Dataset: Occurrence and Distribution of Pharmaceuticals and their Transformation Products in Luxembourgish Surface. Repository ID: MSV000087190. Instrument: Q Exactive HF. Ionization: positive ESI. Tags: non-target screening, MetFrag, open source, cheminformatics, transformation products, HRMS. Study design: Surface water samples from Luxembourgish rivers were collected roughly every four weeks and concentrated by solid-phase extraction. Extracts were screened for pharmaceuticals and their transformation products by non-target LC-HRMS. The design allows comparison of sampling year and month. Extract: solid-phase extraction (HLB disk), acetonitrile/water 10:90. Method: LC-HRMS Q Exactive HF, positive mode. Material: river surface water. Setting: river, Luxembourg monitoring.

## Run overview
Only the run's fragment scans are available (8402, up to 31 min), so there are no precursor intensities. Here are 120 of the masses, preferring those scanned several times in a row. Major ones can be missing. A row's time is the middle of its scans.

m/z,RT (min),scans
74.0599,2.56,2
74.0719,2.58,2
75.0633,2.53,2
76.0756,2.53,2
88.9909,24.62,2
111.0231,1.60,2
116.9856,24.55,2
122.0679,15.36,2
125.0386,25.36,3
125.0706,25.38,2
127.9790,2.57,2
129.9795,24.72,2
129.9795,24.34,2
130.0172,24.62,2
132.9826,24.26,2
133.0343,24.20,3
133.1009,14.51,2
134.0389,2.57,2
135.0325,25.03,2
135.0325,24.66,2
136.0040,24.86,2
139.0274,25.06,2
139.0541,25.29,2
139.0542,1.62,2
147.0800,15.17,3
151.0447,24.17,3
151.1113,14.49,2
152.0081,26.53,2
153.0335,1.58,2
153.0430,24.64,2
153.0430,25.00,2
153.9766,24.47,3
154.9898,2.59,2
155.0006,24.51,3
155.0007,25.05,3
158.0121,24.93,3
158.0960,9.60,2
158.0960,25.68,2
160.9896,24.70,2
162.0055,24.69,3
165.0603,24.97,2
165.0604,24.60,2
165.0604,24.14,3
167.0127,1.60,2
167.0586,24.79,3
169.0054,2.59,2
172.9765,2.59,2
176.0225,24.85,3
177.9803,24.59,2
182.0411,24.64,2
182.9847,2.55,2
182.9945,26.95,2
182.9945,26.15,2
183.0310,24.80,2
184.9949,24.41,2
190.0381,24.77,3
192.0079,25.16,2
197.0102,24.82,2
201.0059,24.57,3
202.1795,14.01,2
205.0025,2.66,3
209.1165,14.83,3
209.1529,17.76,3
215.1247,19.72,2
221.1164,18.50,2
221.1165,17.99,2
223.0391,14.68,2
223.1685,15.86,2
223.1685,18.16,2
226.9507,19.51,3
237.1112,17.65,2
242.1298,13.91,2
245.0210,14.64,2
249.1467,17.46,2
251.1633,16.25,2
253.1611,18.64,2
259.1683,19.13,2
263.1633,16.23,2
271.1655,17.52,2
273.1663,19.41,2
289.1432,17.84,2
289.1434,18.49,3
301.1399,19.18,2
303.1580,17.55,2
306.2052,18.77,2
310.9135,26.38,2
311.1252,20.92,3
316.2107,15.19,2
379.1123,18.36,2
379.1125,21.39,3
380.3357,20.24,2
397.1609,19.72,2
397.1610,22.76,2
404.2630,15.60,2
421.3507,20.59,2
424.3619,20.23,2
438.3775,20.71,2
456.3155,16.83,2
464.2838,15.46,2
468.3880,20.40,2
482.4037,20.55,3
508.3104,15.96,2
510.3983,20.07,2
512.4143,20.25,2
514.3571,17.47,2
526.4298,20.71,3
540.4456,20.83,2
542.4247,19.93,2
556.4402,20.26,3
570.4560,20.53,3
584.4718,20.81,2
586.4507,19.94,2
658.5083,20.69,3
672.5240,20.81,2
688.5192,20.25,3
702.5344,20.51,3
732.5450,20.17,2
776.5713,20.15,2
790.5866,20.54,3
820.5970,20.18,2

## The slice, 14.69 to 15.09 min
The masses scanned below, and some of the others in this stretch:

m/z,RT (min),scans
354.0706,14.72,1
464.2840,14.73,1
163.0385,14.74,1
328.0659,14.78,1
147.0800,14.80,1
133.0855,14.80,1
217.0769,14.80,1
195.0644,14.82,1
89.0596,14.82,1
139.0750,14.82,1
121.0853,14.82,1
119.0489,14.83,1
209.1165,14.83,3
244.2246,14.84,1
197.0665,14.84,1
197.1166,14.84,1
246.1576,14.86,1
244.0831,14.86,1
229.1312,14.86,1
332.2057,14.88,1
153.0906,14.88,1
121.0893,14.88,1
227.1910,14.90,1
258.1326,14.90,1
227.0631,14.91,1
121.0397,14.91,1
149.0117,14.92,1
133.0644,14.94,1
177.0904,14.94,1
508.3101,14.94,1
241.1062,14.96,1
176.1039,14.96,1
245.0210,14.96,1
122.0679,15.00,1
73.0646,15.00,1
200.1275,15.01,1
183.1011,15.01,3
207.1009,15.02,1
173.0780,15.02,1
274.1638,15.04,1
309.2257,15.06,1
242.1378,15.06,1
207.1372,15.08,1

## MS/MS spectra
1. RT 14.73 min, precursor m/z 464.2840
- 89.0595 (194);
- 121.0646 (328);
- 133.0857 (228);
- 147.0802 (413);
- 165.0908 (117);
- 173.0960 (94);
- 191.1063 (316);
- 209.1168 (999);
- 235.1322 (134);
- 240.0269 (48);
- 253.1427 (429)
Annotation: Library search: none. Tentative formulas, best first: C22H42NO9+ 0.71. The first would be C22H38O9 as [M+NH4]+. If C22H42NO9+: assigned ions: 253.1427 C14H21O4+, 235.1322 C14H19O3+, 209.1168 C12H17O3+, 191.1063 C12H15O2+, 173.0960 C12H13O+, 165.0908 C10H13O2+, 147.0802 C10H11O+, 133.0857 C6H13O3+, 121.0646 C8H9O+, 89.0595 C4H9O2+.

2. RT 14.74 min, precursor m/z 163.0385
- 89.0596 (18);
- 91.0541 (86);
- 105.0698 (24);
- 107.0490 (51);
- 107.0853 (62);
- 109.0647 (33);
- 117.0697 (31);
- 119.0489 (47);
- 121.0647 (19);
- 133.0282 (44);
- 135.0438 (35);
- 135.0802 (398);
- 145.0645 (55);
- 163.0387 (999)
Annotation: Ion C9H7O3+, likely [M+H]+ of C9H6O3; structure open.

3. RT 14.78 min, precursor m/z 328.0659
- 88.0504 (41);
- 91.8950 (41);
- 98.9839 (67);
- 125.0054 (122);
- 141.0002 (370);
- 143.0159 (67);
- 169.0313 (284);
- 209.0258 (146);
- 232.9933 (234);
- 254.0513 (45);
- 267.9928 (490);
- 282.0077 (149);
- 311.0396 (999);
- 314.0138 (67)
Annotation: Tentatively 2-(benzenesulfonyl)ethylsulfonylbenzene, O=S(=O)(CCS(=O)(=O)c1ccccc1)c1ccccc1 (C14H14O4S2, [M+NH4]+). Estimated probability 0.66.
Peak assignments: 125.0054 C6H5OS+; 141.0002 C6H5O2S+; 143.0159 C6H7O2S+; 169.0313 C8H9O2S+; 209.0258 C10H9O3S+; 232.9933 C8H9O4S2+ (C6H9N lost); 311.0396 C14H15O4S2+ (NH3 lost)
Structure candidates for C14H14O4S2 [M+NH4]+, most likely first: 2-(benzenesulfonyl)ethylsulfonylbenzene, O=S(=O)(CCS(=O)(=O)c1ccccc1)c1ccccc1 0.66; something else 0.34

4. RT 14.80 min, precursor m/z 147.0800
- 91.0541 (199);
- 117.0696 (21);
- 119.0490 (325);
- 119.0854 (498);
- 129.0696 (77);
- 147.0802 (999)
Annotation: Ion formula C10H11O+; adduct and structure open. Estimated probability 1.00. Likely class: Benzene and substituted derivatives.
Peak assignments: 91.0541 C7H7+ (C3H4O lost); 117.0696 C9H9+ (CH2O lost); 119.0490 C8H7O+ (C2H4 lost); 119.0854 C9H11+ (CO lost); 129.0696 C10H9+ (H2O lost); 147.0802 C10H11O+ precursor

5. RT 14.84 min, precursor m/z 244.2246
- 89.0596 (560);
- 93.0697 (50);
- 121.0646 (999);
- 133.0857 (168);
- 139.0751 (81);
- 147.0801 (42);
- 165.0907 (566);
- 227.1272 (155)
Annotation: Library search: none. No confident formula.

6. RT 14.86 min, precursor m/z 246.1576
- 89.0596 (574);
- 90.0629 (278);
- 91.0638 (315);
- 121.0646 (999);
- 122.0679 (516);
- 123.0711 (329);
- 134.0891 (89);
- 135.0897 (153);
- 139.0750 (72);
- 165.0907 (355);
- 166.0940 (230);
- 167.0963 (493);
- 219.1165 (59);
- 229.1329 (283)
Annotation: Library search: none. No confident formula. Small ions: 121.0646 C8H9O+.

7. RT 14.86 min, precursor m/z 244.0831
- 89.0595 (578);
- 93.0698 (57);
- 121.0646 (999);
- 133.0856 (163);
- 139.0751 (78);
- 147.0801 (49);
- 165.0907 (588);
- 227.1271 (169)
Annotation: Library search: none. No confident formula. Small ions: 133.0856 C6H13O3+, 121.0646 C8H9O+, 93.0698 C7H9+, 89.0595 C4H9O2+. Often a marker: 133.0856 (polyethylene glycol unit), 89.0595 (polyethylene glycol unit); isomers are possible.

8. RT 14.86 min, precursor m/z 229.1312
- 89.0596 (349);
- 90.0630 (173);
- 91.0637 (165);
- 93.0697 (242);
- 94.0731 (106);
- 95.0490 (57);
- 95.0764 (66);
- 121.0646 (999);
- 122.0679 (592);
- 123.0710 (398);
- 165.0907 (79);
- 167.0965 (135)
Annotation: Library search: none. No confident formula. Small ions: 121.0646 C8H9O+, 95.0490 C6H7O+, 93.0697 C7H9+.

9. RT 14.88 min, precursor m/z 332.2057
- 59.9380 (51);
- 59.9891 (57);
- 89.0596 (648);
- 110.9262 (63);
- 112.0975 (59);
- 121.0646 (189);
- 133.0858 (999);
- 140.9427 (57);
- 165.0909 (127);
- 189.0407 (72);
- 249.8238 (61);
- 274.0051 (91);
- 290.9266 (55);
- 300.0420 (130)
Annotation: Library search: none. Tentative formulas, best first: C16H30NO6+ 0.41. Small ions: 133.0858 C6H13O3+, 121.0646 C8H9O+, 89.0596 C4H9O2+. Often a marker: 133.0858 (polyethylene glycol unit), 89.0596 (polyethylene glycol unit); isomers are possible.

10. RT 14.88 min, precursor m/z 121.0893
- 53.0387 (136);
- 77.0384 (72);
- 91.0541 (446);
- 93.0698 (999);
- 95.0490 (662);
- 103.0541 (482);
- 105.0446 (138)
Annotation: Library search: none. No confident formula. Small ions: 93.0698 C7H9+, 91.0541 C7H7+, 77.0384 C6H5+, 53.0387 C4H5+. Often a marker: 91.0541 (benzyl or tropylium); isomers are possible.

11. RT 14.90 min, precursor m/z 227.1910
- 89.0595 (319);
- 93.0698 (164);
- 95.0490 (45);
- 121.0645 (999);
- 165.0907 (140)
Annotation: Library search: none. No confident formula.

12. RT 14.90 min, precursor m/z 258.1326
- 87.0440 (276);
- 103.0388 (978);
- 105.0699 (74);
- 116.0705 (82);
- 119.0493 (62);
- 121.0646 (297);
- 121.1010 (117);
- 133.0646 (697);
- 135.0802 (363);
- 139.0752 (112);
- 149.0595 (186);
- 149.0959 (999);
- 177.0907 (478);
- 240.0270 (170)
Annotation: Ion C12H20NO5+, likely [M+NH4]+ of C12H16O5; structure open. Estimated probability 0.99.
Peak assignments: 87.0440 C4H7O2+; 103.0388 C4H7O3+; 105.0699 C8H9+; 119.0493 C8H7O+; 121.0646 C8H9O+; 121.1010 C9H13+; 133.0646 C9H9O+; 135.0802 C9H11O+; 139.0752 C8H11O2+; 149.0595 C9H9O2+; 149.0959 C10H13O+; 177.0907 C11H13O2+

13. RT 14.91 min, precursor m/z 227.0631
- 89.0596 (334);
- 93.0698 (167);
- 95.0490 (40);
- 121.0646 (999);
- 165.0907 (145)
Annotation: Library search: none. No confident formula. Small ions: 89.0596 C4H9O2+. Often a marker: 89.0596 (polyethylene glycol unit); isomers are possible.

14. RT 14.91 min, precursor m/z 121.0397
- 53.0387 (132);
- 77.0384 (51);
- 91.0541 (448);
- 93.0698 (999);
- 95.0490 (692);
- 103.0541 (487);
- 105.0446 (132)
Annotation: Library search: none. No confident formula. Small ions: 105.0446 C6H5N2+, 77.0384 C6H5+, 53.0387 C4H5+.

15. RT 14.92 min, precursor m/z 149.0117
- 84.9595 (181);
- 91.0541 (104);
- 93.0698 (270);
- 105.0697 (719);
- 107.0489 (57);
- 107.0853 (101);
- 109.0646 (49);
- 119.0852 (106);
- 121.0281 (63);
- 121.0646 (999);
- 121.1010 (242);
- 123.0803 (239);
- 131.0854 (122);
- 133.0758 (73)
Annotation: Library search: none. No confident formula.

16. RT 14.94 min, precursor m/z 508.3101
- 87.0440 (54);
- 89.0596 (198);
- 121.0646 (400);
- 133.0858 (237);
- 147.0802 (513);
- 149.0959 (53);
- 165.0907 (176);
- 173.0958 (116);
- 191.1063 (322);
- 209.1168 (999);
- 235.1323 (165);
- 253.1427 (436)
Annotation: Tentative composition C24H46NO10+. Estimated probability 0.61.
Peak assignments: 87.0440 C4H7O2+; 89.0596 C4H9O2+; 121.0646 C8H9O+; 133.0858 C6H13O3+; 147.0802 C10H11O+; 149.0959 C10H13O+; 165.0907 C10H13O2+; 173.0958 C12H13O+; 191.1063 C12H15O2+; 209.1168 C12H17O3+; 235.1323 C14H19O3+; 253.1427 C14H21O4+

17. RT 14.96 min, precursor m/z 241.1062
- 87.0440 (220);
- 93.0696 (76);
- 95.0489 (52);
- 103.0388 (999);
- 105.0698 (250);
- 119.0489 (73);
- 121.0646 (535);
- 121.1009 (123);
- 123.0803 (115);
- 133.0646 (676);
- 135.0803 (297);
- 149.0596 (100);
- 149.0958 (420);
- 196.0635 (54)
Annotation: Appears at about the same time as scan 12, and together they fit one molecule, C12H16O5, as [M+NH4]+ there and [M+H]+ here. The ion is then C12H17O5+.
Peak assignments: 87.0440 C4H7O2+; 93.0696 C7H9+; 95.0489 C6H7O+; 103.0388 C4H7O3+; 105.0698 C8H9+; 119.0489 C8H7O+; 121.0646 C8H9O+; 121.1009 C9H13+; 123.0803 C8H11O+; 133.0646 C9H9O+; 135.0803 C9H11O+; 149.0596 C9H9O2+ (C3H8O3 lost); 149.0958 C10H13O+ (C2H4O4 lost)

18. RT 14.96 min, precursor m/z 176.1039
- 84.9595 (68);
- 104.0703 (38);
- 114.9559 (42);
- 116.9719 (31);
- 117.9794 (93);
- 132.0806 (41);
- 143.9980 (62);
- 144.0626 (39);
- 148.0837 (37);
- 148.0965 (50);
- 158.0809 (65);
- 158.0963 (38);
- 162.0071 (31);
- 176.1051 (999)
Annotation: Ion formula C9H15NNaO+; adduct and structure open. Another ion of the same compound would help confirm this.

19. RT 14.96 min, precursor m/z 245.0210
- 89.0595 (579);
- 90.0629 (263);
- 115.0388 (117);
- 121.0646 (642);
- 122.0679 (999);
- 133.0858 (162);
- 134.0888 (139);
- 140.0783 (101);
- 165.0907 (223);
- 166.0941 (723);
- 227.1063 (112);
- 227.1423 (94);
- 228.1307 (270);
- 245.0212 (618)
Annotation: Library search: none. No confident formula. Small ions: 121.0646 C8H9O+, 115.0388 C5H7O3+.

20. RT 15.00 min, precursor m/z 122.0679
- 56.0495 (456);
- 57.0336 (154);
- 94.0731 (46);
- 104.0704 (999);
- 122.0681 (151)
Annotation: Tentative composition C8H9O+. What was isolated is the M+1 isotope of that ion.

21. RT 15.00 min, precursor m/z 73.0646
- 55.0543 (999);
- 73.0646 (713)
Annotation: Ion C4H9O+, likely [M+H]+ of C4H8O; structure open. Estimated probability 0.95. Likely class: Organooxygen compounds.
Peak assignments: 55.0543 C4H7+ (H2O lost); 73.0646 C4H9O+ precursor
Structure candidates for C4H8O [M+H]+, most likely first: Butanone, CCC(C)=O 0.47; 2-methylpropanal, CC(C)C=O 0.11; something else 0.42

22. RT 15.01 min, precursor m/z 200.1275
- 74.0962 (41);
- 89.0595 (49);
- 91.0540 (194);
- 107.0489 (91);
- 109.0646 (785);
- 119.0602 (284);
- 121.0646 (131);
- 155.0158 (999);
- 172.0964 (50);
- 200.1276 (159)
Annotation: Tentative composition C10H18NO3+.

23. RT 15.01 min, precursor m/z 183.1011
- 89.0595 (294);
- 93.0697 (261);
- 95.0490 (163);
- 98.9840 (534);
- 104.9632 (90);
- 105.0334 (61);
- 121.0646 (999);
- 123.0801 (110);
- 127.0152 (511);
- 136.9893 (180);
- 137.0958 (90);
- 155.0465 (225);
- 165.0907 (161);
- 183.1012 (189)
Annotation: Ion C10H15O3+, likely [M+H]+ of C10H14O3; structure open. Estimated probability 0.88.
Peak assignments: 89.0595 C4H9O2+ (C6H6O lost); 93.0697 C7H9+ (C3H6O3 lost); 95.0490 C6H7O+ (C4H8O2 lost); 105.0334 C7H5O+; 121.0646 C8H9O+ (C2H6O2 lost); 123.0801 C8H11O+ (C2H4O2 lost); 137.0958 C9H13O+ (CH2O2 lost); 165.0907 C10H13O2+ (H2O lost); 183.1012 C10H15O3+ precursor

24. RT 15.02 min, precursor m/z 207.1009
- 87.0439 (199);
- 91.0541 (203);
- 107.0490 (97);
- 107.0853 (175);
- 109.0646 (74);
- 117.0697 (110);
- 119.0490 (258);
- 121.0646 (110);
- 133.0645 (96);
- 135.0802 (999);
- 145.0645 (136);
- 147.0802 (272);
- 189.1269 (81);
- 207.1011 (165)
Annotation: Ion formula C12H15O3+; adduct and structure open. Estimated probability 0.98.
Peak assignments: 87.0439 C4H7O2+; 91.0541 C7H7+; 107.0490 C7H7O+; 107.0853 C8H11+; 109.0646 C7H9O+ (C5H6O2 lost); 117.0697 C9H9+ (C3H6O3 lost); 119.0490 C8H7O+ (C4H8O2 lost); 121.0646 C8H9O+ (C4H6O2 lost); 133.0645 C9H9O+ (C3H6O2 lost); 135.0802 C9H11O+ (C3H4O2 lost); 145.0645 C10H9O+ (C2H6O2 lost); 147.0802 C10H11O+ (C2H4O2 lost); 207.1011 C12H15O3+ precursor

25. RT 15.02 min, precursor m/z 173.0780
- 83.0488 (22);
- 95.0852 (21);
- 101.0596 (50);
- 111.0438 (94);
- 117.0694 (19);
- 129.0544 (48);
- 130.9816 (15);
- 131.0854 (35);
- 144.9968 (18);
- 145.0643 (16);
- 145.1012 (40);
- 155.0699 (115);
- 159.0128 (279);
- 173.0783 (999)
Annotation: Tentative composition C6H14NaO4+. This spectrum alone may not be enough to confirm it.

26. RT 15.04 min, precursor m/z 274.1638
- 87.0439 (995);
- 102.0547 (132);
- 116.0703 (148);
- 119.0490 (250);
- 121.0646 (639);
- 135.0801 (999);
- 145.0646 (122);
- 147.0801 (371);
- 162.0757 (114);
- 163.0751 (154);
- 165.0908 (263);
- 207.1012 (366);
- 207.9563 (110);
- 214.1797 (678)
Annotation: Tentative composition C13H24NO5+. Estimated probability 0.57.
Peak assignments: 87.0439 C4H7O2+; 102.0547 C4H8NO2+; 116.0703 C5H10NO2+; 119.0490 C8H7O+; 121.0646 C8H9O+; 135.0801 C9H11O+; 145.0646 C10H9O+; 147.0801 C10H11O+; 162.0757 C6H12NO4+; 163.0751 C10H11O2+; 165.0908 C10H13O2+; 207.1012 C12H15O3+

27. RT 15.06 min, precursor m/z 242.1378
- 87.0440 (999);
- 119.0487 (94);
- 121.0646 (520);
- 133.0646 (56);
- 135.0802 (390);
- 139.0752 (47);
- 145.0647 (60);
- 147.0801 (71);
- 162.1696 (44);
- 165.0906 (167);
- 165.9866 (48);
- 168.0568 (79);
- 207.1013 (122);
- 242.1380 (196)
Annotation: Tentative composition C12H20NO4+. Estimated probability 0.86.
Peak assignments: 87.0440 C4H7O2+; 119.0487 C8H7O+; 121.0646 C8H9O+; 133.0646 C9H9O+; 135.0802 C9H11O+; 139.0752 C8H11O2+; 145.0647 C10H9O+; 147.0801 C10H11O+; 165.0906 C10H13O2+ (C2H7NO2 lost); 207.1013 C12H15O3+ (H2O + NH3 lost); 242.1380 C12H20NO4+ precursor

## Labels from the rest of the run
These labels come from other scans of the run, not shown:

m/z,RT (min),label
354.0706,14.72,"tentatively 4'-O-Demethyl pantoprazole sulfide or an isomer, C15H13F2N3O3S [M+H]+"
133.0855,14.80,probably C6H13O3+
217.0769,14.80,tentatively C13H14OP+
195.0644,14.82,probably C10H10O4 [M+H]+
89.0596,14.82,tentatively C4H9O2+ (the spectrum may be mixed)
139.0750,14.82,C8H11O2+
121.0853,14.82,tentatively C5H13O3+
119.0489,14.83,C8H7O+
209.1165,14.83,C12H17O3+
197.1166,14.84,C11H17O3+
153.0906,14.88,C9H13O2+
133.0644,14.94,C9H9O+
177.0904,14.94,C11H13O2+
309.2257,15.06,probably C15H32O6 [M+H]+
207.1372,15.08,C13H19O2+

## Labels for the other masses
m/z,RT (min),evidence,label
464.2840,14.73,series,"probably an ethoxylated polymer, one of a series with steps of C2H4O"
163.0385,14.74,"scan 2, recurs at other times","probably C9H6O3 [M+H]+ (perhaps background, or a peak's tail)"
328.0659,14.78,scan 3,"tentatively 2-(benzenesulfonyl)ethylsulfonylbenzene, C14H14O4S2 [M+NH4]+"
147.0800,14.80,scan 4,C10H11O+
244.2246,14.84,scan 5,unknown
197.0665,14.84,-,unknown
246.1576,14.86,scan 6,unknown
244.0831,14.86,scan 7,unknown
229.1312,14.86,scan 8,unknown
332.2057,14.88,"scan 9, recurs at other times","unknown (perhaps background, or a peak's tail)"
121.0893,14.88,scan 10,unknown
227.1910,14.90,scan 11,unknown
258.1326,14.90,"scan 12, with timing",probably [M+NH4]+ of the molecule that gives 241.1062 (C12H16O5)
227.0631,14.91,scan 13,unknown
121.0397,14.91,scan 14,unknown
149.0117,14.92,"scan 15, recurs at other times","unknown (perhaps background, or a peak's tail)"
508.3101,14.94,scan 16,"tentatively C24H46NO10+, in a PEG-type series, so probably a contaminant"
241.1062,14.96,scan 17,probably C12H16O5 [M+H]+
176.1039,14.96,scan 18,probably C9H15NNaO+
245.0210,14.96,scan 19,unknown
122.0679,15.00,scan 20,perhaps an isotope peak of C8H9O+
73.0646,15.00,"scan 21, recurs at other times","probably C4H8O [M+H]+ (perhaps background, or a peak's tail)"
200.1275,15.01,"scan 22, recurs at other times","tentatively C10H18NO3+ (perhaps background, or a peak's tail)"
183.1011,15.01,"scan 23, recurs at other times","probably C10H14O3 [M+H]+ (perhaps background, or a peak's tail)"
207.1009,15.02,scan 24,C12H15O3+
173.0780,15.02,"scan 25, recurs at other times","tentatively C6H14NaO4+ (perhaps background, or a peak's tail)"
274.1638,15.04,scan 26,tentatively C13H24NO5+
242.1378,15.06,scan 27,tentatively C12H20NO4+

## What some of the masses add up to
- At 14.96 min, 2 masses probably come from one molecule, C12H16O5: 241.1062 [M+H]+ and 258.1326 [M+NH4]+.